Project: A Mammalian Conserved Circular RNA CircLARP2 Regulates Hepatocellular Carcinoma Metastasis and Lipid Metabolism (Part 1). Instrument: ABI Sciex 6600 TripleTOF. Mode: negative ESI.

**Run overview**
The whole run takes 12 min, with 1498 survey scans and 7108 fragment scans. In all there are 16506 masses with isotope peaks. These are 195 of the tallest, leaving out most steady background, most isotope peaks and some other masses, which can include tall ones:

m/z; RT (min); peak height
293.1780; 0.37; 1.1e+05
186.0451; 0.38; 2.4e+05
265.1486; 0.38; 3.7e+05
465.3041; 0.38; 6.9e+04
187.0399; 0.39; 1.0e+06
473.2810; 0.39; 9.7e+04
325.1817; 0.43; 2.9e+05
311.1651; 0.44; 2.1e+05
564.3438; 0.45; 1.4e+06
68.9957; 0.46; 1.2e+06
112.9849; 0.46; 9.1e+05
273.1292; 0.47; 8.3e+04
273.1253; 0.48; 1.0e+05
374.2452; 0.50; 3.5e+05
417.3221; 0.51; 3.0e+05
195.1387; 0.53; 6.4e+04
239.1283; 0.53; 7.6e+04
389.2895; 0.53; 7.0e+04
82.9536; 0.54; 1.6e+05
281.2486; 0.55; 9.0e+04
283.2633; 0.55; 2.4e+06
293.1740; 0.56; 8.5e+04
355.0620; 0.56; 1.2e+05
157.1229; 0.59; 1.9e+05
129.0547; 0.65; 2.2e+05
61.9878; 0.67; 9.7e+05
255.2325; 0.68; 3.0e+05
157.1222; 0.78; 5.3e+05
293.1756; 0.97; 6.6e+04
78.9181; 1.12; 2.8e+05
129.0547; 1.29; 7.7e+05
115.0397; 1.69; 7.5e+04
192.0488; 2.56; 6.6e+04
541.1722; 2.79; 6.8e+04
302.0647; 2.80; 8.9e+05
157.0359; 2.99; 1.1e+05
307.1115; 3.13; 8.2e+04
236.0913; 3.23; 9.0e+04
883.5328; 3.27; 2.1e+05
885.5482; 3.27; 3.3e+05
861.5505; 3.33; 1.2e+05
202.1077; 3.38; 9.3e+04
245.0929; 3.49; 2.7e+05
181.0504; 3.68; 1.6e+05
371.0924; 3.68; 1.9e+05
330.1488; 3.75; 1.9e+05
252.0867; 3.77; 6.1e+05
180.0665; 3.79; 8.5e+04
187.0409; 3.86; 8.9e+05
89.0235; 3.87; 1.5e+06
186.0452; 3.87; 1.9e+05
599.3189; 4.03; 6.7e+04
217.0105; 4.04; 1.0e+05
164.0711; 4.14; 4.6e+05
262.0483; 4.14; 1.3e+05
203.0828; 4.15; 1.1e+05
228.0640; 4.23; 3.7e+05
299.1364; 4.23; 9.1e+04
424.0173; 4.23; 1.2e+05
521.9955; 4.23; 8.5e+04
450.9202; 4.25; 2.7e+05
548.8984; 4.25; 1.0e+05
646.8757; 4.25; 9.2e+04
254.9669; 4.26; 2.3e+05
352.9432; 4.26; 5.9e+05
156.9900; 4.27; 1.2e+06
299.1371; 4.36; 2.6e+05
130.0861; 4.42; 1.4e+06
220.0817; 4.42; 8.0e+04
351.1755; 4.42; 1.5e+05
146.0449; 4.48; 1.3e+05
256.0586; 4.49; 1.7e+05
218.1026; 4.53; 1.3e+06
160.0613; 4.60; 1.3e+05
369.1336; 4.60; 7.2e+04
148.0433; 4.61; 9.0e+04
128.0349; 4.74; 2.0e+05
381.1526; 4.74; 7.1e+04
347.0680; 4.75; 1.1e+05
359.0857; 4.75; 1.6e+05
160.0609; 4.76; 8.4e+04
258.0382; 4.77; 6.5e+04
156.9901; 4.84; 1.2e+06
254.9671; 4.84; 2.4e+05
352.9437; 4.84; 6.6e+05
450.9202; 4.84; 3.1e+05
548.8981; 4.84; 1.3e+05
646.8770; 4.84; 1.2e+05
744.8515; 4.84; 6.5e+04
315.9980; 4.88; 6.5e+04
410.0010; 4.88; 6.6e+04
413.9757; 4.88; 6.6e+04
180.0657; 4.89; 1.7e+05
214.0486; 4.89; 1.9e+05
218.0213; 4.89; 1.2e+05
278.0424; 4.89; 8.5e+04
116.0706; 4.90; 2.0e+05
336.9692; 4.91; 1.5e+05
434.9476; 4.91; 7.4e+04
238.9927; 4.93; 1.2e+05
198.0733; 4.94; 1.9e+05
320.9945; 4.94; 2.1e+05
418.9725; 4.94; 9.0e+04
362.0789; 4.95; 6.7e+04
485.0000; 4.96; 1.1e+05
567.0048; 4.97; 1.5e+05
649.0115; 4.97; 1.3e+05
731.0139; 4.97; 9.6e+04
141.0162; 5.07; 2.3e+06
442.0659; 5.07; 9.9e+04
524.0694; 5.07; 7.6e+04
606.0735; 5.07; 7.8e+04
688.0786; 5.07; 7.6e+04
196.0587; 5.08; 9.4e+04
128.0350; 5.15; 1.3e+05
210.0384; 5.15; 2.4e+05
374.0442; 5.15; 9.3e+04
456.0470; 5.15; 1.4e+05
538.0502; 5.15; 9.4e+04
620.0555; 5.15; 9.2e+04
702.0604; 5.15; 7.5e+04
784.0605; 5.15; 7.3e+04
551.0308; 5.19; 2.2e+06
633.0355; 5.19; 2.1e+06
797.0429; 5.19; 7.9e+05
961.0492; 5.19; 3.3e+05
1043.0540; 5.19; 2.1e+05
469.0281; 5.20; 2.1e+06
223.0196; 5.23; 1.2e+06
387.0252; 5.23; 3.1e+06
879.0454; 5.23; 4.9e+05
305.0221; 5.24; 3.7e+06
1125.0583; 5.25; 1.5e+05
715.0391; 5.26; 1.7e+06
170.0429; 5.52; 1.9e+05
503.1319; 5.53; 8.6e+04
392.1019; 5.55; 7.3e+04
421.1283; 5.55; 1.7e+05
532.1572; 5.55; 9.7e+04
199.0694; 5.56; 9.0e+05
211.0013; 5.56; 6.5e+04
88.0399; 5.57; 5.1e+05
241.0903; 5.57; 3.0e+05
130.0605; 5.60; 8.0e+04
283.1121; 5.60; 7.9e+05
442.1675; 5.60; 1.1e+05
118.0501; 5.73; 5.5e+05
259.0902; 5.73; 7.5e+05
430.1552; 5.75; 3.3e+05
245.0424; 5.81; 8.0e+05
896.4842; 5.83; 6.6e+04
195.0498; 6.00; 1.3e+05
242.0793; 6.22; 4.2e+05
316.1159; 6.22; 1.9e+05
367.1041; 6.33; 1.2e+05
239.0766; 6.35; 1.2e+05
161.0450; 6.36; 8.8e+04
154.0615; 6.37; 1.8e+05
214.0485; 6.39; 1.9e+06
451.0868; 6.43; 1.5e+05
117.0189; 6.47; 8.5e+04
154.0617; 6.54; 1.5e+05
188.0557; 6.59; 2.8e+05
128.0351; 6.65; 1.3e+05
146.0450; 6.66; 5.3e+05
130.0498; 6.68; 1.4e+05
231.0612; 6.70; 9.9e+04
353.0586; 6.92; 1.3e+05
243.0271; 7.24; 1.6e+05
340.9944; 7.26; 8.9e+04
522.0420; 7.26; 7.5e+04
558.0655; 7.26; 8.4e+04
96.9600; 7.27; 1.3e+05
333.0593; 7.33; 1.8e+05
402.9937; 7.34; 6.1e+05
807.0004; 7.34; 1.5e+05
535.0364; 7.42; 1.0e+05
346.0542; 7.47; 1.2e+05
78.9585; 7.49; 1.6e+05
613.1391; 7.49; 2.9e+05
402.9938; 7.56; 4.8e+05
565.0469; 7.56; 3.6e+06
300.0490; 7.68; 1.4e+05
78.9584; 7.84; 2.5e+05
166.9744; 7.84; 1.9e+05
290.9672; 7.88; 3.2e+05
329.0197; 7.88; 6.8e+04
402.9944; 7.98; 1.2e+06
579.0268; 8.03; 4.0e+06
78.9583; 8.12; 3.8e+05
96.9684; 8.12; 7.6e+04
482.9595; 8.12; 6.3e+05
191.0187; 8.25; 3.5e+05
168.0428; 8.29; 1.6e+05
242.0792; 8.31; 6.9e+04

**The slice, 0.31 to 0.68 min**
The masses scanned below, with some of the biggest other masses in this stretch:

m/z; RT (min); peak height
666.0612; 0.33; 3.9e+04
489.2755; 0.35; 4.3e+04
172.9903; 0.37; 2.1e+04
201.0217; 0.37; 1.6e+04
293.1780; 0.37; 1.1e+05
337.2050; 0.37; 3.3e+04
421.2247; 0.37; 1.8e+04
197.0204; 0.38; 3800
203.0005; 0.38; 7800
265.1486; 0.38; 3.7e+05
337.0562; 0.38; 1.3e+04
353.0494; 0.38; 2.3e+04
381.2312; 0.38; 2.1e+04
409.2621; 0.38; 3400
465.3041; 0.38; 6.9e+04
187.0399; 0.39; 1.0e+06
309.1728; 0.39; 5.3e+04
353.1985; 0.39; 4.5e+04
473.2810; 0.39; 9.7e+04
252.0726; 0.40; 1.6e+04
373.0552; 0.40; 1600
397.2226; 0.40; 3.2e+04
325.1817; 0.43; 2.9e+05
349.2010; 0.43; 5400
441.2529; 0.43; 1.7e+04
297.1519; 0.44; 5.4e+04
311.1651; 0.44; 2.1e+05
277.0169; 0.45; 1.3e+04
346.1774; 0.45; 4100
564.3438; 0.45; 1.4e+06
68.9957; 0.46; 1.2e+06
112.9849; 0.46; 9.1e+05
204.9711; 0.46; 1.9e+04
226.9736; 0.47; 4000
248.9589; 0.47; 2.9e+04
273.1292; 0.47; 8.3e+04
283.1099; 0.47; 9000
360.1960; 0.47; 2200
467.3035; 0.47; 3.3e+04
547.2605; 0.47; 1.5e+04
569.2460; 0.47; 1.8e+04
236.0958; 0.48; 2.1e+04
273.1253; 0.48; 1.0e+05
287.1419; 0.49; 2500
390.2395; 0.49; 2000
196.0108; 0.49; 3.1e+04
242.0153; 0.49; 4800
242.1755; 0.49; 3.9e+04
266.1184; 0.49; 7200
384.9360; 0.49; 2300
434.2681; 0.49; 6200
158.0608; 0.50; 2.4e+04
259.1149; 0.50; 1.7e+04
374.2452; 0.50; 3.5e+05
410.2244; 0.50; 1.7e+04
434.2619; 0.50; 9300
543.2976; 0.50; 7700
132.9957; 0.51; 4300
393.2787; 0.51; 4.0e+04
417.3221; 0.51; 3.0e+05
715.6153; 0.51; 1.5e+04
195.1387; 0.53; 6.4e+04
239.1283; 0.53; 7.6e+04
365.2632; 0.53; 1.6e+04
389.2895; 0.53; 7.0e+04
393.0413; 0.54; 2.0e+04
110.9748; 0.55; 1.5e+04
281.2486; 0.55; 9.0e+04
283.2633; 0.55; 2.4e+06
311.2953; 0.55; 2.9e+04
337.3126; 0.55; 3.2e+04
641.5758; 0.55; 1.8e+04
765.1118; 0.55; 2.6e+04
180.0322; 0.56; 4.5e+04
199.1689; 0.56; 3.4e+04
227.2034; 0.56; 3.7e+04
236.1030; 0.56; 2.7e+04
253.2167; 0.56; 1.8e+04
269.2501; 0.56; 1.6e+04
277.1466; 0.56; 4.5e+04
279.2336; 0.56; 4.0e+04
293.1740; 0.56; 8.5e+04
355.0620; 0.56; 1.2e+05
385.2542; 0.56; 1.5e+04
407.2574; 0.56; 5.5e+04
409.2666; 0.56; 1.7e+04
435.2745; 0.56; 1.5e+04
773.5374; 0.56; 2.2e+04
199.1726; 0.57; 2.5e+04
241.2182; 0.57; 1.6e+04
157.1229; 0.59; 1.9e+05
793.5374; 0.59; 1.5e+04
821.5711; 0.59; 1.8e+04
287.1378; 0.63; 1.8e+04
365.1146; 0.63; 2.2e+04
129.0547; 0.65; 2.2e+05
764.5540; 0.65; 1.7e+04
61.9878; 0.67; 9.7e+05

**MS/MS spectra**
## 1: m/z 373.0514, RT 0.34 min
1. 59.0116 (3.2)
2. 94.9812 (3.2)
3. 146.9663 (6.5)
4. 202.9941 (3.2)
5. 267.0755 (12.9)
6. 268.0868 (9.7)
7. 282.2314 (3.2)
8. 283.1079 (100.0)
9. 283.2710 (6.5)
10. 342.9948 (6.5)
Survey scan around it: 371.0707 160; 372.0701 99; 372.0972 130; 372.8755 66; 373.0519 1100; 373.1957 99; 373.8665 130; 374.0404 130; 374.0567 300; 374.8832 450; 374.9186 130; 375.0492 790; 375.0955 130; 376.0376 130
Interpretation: Formula candidates: C18H15ClN2O3P- 0.50.

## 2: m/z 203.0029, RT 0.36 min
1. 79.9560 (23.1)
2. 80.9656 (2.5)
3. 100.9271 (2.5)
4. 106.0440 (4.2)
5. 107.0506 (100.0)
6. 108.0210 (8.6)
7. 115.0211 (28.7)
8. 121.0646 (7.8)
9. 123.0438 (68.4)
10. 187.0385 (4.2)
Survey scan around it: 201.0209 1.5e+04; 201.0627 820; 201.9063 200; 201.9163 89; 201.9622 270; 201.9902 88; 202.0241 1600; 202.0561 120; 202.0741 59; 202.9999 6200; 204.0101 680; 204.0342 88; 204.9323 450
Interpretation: Likely formula C7H8O5S ([M-H]-, ion C7H7O5S-).
Assigned peaks:
  107.0506 C7H7O- loss of O4S
  115.0211 C5H7OS- loss of C2O4
  123.0438 C7H7O2- loss of SO3

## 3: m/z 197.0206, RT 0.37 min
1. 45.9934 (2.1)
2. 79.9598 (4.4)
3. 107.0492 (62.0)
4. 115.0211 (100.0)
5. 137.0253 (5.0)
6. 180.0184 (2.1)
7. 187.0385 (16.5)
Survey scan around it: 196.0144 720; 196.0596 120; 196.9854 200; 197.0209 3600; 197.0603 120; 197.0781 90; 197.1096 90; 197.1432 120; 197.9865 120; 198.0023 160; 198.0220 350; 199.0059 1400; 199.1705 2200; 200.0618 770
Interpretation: Composition C7H5N2O5-; not identified further. A better scan would help confirm this. Some main peaks are unassigned, so the spectrum may be mixed.

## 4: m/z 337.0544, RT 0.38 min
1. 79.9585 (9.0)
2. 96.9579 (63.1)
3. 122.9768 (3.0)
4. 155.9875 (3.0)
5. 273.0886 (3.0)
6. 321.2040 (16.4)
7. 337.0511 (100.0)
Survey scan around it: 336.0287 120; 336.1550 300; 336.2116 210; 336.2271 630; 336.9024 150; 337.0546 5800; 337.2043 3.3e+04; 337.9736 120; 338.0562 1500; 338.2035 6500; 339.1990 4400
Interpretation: Best ion formula, uncertain: C19H13O4S-. The spectrum may be mixed.

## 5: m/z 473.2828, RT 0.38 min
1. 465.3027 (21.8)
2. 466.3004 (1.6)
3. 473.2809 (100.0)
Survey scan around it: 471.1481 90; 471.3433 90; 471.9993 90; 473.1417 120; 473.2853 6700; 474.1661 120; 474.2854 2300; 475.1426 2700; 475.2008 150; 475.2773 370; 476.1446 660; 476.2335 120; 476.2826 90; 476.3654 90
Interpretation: Best ion formula, uncertain: C28H42O4P-. A better scan would help confirm this.

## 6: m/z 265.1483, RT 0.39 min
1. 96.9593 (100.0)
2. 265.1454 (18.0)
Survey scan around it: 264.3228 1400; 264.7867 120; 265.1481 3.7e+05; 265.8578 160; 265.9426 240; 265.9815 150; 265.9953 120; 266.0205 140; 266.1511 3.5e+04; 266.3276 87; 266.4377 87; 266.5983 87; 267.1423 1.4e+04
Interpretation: [M-H]- of C12H26O4S: Dodecyl sulfate, CCCCCCCCCCCCOS(=O)(=O)O, or an isomer much like it. Class: Organic sulfuric acids and derivatives.
Assigned peaks:
  96.9593 HO4S-
  265.1454 precursor

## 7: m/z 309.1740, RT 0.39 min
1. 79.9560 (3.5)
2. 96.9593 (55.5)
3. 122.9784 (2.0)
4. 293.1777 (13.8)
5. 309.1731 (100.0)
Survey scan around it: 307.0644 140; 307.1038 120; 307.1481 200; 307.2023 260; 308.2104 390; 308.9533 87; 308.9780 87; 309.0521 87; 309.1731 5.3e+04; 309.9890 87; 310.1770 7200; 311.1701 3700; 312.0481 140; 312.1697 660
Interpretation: Likely C12-ae1s (tentative), CCCCCCCCCCCCOCCOS(=O)(=O)O or a close isomer (C14H30O5S, [M-H]-). Class: Organic sulfuric acids and derivatives.
Assigned peaks:
  96.9593 HO4S-
  309.1731 precursor

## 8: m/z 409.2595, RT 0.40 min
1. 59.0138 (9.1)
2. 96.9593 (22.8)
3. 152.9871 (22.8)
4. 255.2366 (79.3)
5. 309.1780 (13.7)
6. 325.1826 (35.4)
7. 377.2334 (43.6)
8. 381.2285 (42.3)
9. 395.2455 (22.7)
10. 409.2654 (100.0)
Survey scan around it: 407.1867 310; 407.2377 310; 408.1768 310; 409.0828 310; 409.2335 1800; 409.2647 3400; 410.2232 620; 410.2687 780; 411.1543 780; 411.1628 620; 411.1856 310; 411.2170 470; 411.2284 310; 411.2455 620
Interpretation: Precursor loses C2H4 to 381.2285, CH4O to 377.2334. By mass alone: 59.0138 C2H3O2-.

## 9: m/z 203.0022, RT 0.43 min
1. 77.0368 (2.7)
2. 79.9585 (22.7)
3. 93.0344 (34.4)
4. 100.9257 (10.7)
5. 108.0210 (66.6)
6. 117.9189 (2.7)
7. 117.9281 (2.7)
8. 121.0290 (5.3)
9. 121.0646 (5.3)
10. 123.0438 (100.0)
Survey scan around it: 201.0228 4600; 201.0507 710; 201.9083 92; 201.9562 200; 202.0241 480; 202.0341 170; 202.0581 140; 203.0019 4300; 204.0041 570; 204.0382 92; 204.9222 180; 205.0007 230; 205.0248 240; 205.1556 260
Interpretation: Likely formula C7H8O5S ([M-H]-, ion C7H7O5S-). Class: Organic sulfuric acids and derivatives.
Assigned peaks:
  93.0344 C6H5O-
  121.0290 C7H5O2- loss of H2O3S
  123.0438 C7H7O2- loss of SO3
Candidates for C7H8O5S [M-H]-, with the chance of each:
  2-Methoxyphenol sulfate, COc1ccccc1OS(=O)(=O)O 26%
  3-Methoxyphenol sulfate, COc1cccc(OS(=O)(=O)O)c1 7%
  none of these 67%

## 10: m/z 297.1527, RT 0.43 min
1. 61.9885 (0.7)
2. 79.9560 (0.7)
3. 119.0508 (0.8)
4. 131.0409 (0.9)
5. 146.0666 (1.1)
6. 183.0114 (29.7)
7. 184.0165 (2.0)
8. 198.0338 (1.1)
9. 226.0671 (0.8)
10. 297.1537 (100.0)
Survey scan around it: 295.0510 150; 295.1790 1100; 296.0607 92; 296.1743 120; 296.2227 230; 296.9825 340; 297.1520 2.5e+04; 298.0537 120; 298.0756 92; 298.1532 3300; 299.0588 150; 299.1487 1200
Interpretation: Likely formula C16H26O3S ([M-H]-, ion C16H25O3S-). Class: Benzene and substituted derivatives.
Assigned peaks:
  183.0114 C8H7O3S-
  297.1537 precursor
Candidates for C16H26O3S [M-H]-, with the chance of each:
  4-decan-3-ylbenzenesulfonic acid, CCCCCCCC(CC)c1ccc(S(=O)(=O)O)cc1 19%
  4-decan-2-ylbenzenesulfonic acid, CCCCCCCCC(C)c1ccc(S(=O)(=O)O)cc1 7%
  4-decylbenzenesulfonic acid, CCCCCCCCCCc1ccc(S(=O)(=O)O)cc1 5%
  4-decan-5-ylbenzenesulfonic acid, CCCCCC(CCCC)c1ccc(S(=O)(=O)O)cc1 4%
  C10-LAS, CCCCCCC(CCC)c1ccc(S(=O)(=O)O)cc1 4%
  none of these 61%

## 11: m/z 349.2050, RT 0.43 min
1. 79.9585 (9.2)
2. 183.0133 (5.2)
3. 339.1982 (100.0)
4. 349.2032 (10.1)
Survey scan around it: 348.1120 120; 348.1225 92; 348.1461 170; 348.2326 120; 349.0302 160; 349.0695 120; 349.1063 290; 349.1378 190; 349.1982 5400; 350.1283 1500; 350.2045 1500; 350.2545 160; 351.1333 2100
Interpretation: Best ion formula, uncertain: C17H33O5S-. Another ion of the same compound would help confirm this. Some main peaks are unassigned, so the spectrum may be mixed.

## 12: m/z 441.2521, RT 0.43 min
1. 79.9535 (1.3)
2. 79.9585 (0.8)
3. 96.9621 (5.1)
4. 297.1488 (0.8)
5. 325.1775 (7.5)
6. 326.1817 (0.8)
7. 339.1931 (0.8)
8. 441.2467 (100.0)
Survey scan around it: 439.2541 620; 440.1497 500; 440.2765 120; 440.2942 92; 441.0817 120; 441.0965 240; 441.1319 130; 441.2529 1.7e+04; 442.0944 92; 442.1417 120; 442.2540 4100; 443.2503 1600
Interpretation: Formula candidates: C20H43O6P2- 0.28.

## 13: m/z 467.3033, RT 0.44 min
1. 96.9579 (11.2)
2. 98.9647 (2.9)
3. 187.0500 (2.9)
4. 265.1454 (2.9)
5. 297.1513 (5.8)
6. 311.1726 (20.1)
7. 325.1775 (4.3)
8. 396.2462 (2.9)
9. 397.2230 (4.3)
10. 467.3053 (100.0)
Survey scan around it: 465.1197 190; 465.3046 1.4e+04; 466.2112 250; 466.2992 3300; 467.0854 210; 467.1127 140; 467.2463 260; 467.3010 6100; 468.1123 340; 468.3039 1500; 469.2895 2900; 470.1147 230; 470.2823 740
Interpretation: Best ion formula, uncertain: C27H45O4S-. What was isolated is the M+2 isotope of that ion.

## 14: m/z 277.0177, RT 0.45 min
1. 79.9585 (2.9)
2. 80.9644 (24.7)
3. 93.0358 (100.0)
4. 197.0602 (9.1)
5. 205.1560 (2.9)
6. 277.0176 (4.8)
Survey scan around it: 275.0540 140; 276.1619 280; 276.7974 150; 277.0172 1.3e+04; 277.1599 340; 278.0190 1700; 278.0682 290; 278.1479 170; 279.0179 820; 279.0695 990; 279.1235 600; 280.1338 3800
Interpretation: Likely formula C13H10O5S ([M-H]-, ion C13H9O5S-).
Assigned peaks:
  80.9644 HO3S-
  93.0358 C6H5O-
  197.0602 C13H9O2- loss of SO3
  277.0176 precursor
Candidates for C13H10O5S [M-H]-, with the chance of each:
  2-phenoxycarbonylbenzenesulfonic acid, O=C(Oc1ccccc1)c1ccccc1S(=O)(=O)O 25%
  2-(2-hydroxybenzoyl)benzenesulfonic acid, O=C(c1ccccc1O)c1ccccc1S(=O)(=O)O 19%
  O=C(c1ccc(O)cc1)c1ccccc1S(=O)(=O)O (in silico) 4%
  none of these 52%

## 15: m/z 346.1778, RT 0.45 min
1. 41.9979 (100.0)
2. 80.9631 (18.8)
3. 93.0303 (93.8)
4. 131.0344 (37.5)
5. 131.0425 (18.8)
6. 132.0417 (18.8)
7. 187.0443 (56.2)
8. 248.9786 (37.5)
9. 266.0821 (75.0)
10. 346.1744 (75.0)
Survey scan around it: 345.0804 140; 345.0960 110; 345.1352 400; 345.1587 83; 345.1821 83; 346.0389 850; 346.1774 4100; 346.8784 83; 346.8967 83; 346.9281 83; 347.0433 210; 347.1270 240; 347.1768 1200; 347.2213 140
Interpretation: Formula candidates: C18H24N3O4- 0.29.

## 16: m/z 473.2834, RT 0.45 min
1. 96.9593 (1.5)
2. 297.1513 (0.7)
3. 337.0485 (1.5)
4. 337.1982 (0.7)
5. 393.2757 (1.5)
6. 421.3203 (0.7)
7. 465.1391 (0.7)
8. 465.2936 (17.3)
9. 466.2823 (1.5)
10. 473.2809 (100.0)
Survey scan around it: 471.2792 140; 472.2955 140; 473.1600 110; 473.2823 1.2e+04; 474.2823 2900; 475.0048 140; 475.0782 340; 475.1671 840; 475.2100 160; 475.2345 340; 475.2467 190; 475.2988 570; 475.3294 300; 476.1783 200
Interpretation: Best ion formula, uncertain: C28H42O4P-. A better scan would help confirm this.

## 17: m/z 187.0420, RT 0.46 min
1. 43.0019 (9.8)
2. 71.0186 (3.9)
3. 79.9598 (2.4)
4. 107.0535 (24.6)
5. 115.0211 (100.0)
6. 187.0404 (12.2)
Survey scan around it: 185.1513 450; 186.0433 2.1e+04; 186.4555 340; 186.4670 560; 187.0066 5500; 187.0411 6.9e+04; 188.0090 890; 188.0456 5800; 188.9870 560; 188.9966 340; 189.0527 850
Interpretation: Formula candidates: C8H11O3S- 0.35.

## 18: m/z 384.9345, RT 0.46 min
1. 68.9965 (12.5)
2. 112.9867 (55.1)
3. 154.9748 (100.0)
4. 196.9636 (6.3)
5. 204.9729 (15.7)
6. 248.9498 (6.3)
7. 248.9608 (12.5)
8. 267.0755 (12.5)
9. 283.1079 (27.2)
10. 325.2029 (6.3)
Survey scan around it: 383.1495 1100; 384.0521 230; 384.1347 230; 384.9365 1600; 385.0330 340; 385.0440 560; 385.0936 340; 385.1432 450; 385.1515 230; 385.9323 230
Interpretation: Likely inorganic or metal-containing ion. The spectrum may be mixed.

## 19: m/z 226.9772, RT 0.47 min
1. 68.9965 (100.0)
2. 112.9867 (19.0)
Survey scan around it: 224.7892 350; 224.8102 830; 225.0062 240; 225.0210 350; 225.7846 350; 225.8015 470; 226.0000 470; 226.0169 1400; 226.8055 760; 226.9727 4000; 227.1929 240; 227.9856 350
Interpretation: Composition C4HF6O4-; not identified further.
Assigned peaks:
  68.9965 CF3-

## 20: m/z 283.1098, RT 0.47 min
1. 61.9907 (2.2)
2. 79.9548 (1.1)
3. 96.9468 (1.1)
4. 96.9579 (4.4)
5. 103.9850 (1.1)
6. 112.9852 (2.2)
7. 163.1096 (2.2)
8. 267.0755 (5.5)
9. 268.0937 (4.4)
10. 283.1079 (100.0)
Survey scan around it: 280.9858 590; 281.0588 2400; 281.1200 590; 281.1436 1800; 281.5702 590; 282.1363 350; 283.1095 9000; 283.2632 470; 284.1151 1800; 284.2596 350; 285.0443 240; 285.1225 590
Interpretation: Best ion formula, uncertain: C16H15N2O3-. A better scan would help confirm this.

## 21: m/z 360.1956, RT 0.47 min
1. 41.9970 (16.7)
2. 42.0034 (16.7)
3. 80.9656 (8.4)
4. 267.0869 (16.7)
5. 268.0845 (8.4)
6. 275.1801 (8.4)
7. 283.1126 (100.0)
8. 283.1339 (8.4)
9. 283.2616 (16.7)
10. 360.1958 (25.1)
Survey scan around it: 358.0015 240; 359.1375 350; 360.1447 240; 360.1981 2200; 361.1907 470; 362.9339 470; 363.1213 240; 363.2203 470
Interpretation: Formula candidates: C17H31NO5P- 0.40; C24H26NO2- 0.13.

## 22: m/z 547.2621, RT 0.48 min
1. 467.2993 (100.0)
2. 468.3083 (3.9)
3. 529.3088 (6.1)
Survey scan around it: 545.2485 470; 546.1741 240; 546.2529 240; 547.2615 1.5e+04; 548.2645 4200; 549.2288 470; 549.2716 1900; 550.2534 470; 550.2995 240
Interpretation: Formula candidates: C26H45O8P2- 0.21.

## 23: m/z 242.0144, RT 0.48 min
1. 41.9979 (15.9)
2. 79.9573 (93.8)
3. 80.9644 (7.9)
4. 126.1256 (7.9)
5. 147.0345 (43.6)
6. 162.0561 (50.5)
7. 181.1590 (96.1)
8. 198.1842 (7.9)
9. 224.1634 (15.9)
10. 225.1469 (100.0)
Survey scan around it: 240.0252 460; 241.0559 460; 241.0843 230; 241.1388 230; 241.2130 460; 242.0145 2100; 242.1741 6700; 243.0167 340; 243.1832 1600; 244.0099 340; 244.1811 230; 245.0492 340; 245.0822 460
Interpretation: Composition C9H8NO5S-; not identified further. A better scan would help confirm this. Some main peaks are unassigned, so the spectrum may be mixed. The spectrum may be mixed.

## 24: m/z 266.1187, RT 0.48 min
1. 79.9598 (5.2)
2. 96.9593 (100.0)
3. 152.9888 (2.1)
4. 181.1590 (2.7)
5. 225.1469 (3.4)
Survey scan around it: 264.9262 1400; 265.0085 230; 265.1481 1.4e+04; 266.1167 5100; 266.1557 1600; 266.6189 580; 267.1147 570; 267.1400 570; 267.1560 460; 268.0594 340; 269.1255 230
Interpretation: Formula candidates: C9H20N3O4S- 0.08.

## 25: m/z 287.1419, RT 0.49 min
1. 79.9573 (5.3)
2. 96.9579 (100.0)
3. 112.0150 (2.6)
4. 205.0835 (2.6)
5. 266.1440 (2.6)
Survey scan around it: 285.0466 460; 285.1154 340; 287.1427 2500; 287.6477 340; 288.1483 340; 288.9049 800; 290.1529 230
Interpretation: Best ion formula, uncertain: C16H19N2O3-. A better scan would help confirm this. Some main peaks are unassigned, so the spectrum may be mixed.

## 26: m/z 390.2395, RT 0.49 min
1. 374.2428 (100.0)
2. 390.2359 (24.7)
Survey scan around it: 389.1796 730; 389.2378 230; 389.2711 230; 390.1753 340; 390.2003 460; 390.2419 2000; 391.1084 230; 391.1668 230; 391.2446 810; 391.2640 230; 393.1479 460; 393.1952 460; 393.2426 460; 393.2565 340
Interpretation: Formula candidates: C21H32N3O4- 0.45.

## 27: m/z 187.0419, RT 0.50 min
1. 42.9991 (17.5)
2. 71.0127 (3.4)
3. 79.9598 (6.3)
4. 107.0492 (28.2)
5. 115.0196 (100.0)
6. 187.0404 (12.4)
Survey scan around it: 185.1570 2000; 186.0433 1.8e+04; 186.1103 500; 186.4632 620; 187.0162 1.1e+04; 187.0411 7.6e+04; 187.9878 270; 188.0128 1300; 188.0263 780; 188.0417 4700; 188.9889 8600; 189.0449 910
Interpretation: Formula candidates: C8H11O3S- 0.16.

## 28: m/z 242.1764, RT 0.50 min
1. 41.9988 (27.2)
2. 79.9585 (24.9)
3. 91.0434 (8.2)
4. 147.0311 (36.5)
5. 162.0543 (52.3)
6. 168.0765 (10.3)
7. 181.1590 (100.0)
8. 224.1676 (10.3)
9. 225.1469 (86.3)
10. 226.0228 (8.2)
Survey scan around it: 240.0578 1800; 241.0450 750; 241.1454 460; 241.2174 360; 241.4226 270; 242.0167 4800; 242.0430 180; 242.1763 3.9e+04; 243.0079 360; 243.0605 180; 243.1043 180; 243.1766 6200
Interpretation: Composition C13H24NO3-; not identified further. A better scan would help confirm this.

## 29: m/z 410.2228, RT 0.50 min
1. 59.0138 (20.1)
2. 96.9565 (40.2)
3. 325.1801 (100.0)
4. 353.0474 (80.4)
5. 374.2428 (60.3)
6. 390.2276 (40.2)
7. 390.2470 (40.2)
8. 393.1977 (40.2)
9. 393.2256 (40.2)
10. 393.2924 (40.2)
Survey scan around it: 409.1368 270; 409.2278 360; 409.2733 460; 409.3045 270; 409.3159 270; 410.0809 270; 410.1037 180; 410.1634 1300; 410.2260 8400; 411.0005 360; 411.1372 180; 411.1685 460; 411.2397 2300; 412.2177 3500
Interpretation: Best ion formula, uncertain: C21H33ClN3O3-. Another ion of the same compound would help confirm this.

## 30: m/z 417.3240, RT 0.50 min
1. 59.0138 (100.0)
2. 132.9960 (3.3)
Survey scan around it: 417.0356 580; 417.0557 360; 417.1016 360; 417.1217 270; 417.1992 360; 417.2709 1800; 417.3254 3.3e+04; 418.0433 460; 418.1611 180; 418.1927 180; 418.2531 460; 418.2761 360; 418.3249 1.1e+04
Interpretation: Composition C23H45O6-; not identified further. A better scan would help confirm this.
Assigned peaks:
  59.0138 C2H3O2-

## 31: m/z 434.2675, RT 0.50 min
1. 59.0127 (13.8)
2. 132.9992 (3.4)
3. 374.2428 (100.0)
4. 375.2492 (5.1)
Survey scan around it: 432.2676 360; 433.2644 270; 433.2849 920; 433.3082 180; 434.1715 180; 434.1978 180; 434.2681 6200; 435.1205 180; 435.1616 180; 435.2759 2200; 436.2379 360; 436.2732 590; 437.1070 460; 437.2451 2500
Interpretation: Comes out with scan 29, and together they fit one molecule, C21H33N3O3, as [M+Cl]- there and [M+CH3COO]- here. The ion is then C23H36N3O5-.
Assigned peaks:
  374.2428 C21H32N3O3- loss of C2H4O2
Candidates for C21H33N3O3 [M+CH3COO]-, with the chance of each:
  CC(C)(C)C(=O)Nc1cc(NC(=O)C(C)(C)C)cc(NC(=O)C(C)(C)C)c1 49%
  N-[3,5-bis(3-methylbutanoylamino)phenyl]-3-methylbutanamide, CC(C)CC(=O)Nc1cc(NC(=O)CC(C)C)cc(NC(=O)CC(C)C)c1 4%
  none of these 47%

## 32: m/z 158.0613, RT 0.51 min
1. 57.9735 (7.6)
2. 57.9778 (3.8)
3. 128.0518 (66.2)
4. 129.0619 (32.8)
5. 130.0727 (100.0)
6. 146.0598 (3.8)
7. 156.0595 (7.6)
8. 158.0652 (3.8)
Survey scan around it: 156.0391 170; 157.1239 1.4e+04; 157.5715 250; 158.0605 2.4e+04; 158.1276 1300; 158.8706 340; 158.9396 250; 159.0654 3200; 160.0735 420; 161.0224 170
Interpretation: Likely formula C10H9NO ([M-H]-, ion C10H8NO-). Some main peaks are unassigned, so the spectrum may be mixed.

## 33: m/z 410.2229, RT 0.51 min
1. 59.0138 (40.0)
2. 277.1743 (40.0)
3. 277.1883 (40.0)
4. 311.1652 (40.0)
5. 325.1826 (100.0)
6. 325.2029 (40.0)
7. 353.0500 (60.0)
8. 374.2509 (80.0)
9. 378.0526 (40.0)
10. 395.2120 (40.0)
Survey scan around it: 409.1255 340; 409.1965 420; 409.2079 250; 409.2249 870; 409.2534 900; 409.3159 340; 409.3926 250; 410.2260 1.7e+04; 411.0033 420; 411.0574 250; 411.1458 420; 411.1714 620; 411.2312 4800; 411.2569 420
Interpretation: Elutes with scan 31, and the two masses fit one molecule, C21H33N3O3, as [M+CH3COO]- there and [M+Cl]- here. That would make the ion C21H33ClN3O3-.

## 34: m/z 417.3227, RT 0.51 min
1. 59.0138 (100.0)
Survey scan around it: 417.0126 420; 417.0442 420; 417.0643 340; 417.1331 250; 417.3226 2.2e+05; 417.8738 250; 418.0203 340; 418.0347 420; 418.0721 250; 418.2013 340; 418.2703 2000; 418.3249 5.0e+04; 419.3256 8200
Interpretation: Composition C23H45O6-; not identified further. A better scan would help confirm this.
Assigned peaks:
  59.0138 C2H3O2-

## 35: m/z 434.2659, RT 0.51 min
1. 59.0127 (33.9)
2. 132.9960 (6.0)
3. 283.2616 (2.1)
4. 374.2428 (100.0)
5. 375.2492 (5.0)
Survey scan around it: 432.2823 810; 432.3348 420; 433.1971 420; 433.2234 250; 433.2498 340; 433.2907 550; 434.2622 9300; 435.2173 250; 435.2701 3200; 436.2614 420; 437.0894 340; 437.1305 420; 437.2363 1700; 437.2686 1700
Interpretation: Best ion formula, uncertain: C23H36N3O5-. Class: Benzene and substituted derivatives.
Assigned peaks:
  374.2428 C21H32N3O3- loss of C2H4O2

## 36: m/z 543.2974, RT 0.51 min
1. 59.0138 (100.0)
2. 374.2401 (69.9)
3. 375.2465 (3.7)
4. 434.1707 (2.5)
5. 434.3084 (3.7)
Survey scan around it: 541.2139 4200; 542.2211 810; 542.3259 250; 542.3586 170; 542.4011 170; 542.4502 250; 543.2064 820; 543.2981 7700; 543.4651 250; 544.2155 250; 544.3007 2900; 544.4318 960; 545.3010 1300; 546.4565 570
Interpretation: By mass alone: 59.0138 C2H3O2-.

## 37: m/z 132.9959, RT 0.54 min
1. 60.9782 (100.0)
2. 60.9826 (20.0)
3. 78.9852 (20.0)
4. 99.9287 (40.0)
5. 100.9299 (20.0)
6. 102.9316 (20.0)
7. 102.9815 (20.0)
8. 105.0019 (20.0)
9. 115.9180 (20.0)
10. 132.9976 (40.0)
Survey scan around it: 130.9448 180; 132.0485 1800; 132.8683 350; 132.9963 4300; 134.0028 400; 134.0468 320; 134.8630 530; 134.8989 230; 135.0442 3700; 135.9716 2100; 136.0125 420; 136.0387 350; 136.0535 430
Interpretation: Likely inorganic or metal-containing ion.

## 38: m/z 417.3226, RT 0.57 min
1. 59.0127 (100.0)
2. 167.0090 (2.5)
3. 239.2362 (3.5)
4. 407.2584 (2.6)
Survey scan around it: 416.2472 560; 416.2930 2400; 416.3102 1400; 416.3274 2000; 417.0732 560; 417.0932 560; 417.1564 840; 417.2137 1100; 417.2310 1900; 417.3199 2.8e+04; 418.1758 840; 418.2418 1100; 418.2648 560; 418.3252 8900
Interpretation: Best ion formula, uncertain: C23H45O6-.
Assigned peaks:
  59.0127 C2H3O2-

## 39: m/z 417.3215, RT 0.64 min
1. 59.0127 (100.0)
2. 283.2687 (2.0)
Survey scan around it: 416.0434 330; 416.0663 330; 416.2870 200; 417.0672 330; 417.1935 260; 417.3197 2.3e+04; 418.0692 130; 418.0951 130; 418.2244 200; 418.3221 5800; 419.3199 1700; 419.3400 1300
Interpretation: Composition C23H45O6-; not identified further. A better scan would help confirm this.
Assigned peaks:
  59.0127 C2H3O2-

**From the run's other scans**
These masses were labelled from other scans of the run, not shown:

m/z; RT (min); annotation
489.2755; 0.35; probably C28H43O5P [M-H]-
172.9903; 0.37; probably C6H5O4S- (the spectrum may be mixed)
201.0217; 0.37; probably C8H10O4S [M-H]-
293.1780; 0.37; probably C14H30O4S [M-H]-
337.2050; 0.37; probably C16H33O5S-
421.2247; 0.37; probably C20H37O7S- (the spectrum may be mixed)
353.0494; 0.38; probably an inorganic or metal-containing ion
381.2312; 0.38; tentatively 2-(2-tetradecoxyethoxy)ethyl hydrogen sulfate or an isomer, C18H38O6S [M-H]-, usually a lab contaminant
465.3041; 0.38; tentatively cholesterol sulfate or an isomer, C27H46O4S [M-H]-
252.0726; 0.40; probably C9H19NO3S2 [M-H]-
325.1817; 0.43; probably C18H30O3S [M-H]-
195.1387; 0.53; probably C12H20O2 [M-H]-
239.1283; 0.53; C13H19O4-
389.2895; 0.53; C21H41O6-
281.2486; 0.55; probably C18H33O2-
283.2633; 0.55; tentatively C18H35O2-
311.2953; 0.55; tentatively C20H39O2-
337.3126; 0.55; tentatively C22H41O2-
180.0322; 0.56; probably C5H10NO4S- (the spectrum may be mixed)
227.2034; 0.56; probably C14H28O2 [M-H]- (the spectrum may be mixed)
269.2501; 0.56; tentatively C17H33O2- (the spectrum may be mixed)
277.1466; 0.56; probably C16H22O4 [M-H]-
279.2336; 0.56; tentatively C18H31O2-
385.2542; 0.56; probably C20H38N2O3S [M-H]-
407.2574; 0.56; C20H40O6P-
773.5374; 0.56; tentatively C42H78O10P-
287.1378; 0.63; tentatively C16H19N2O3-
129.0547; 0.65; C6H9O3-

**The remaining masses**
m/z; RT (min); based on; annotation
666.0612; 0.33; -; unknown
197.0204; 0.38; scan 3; probably C7H5N2O5- (the spectrum may be mixed)
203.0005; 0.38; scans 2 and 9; probably C7H8O5S [M-H]-
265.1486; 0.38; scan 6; Dodecyl sulfate or an isomer, C12H26O4S [M-H]-, usually a lab contaminant
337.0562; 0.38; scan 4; tentatively C19H13O4S- (the spectrum may be mixed)
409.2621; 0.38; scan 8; unknown
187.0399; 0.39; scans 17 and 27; unknown
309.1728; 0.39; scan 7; likely C12-ae1s (tentative) or an isomer, C14H30O5S [M-H]-, usually a lab contaminant
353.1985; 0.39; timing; probably [M+CH3COO]- of the molecule that gives 293.1780 (C14H30O4S)
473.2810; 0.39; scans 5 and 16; tentatively C28H42O4P-
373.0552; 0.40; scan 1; unknown
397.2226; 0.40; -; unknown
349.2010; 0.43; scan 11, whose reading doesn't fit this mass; unknown
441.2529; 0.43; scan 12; unknown
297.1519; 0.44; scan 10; probably C16H26O3S [M-H]-
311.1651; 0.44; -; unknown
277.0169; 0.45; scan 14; probably C13H10O5S [M-H]-
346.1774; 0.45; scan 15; unknown
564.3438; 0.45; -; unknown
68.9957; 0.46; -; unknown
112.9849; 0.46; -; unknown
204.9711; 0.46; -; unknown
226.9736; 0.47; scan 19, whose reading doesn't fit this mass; unknown
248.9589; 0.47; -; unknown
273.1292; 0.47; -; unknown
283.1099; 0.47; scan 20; tentatively C16H15N2O3-
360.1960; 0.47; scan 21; unknown
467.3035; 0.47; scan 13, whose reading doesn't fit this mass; unknown
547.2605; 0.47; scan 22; unknown
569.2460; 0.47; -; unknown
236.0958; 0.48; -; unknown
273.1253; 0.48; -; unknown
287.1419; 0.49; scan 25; tentatively C16H19N2O3- (the spectrum may be mixed)
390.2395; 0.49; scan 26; unknown
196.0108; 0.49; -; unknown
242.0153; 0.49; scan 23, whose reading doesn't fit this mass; unknown
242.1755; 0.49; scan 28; probably C13H24NO3-
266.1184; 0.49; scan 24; unknown
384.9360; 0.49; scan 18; probably an inorganic or metal-containing ion
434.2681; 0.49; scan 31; probably C21H33N3O3 [M+CH3COO]-
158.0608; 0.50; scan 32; probably C10H9NO [M-H]- (the spectrum may be mixed)
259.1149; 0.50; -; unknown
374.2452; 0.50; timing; probably [M-H]- of the molecule that gives 434.2681 (C21H33N3O3)
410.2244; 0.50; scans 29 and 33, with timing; probably [M+Cl]- of the molecule that gives 434.2681 (C21H33N3O3)
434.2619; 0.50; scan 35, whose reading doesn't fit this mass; unknown
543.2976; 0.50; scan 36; unknown
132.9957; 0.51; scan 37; probably an inorganic or metal-containing ion
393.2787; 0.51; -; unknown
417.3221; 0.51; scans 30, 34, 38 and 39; probably C23H45O6-
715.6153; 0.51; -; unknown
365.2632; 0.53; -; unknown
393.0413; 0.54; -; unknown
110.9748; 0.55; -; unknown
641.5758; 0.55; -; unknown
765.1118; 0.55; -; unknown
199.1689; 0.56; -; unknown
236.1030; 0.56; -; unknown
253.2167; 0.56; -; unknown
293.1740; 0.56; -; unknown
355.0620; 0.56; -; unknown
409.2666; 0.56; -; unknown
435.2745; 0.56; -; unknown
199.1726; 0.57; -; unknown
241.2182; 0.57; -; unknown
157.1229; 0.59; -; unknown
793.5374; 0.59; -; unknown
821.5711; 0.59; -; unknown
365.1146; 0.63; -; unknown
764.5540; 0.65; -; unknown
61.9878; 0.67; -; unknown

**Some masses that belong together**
- At 0.37 min, 2 masses probably come from one molecule, C14H30O4S: 293.1780 [M-H]- and 353.1985 [M+CH3COO]-.
- At 0.49 min, 3 masses probably come from one molecule, C21H33N3O3: 434.2681 [M+CH3COO]-, 374.2452 [M-H]- and 410.2244 [M+Cl]-.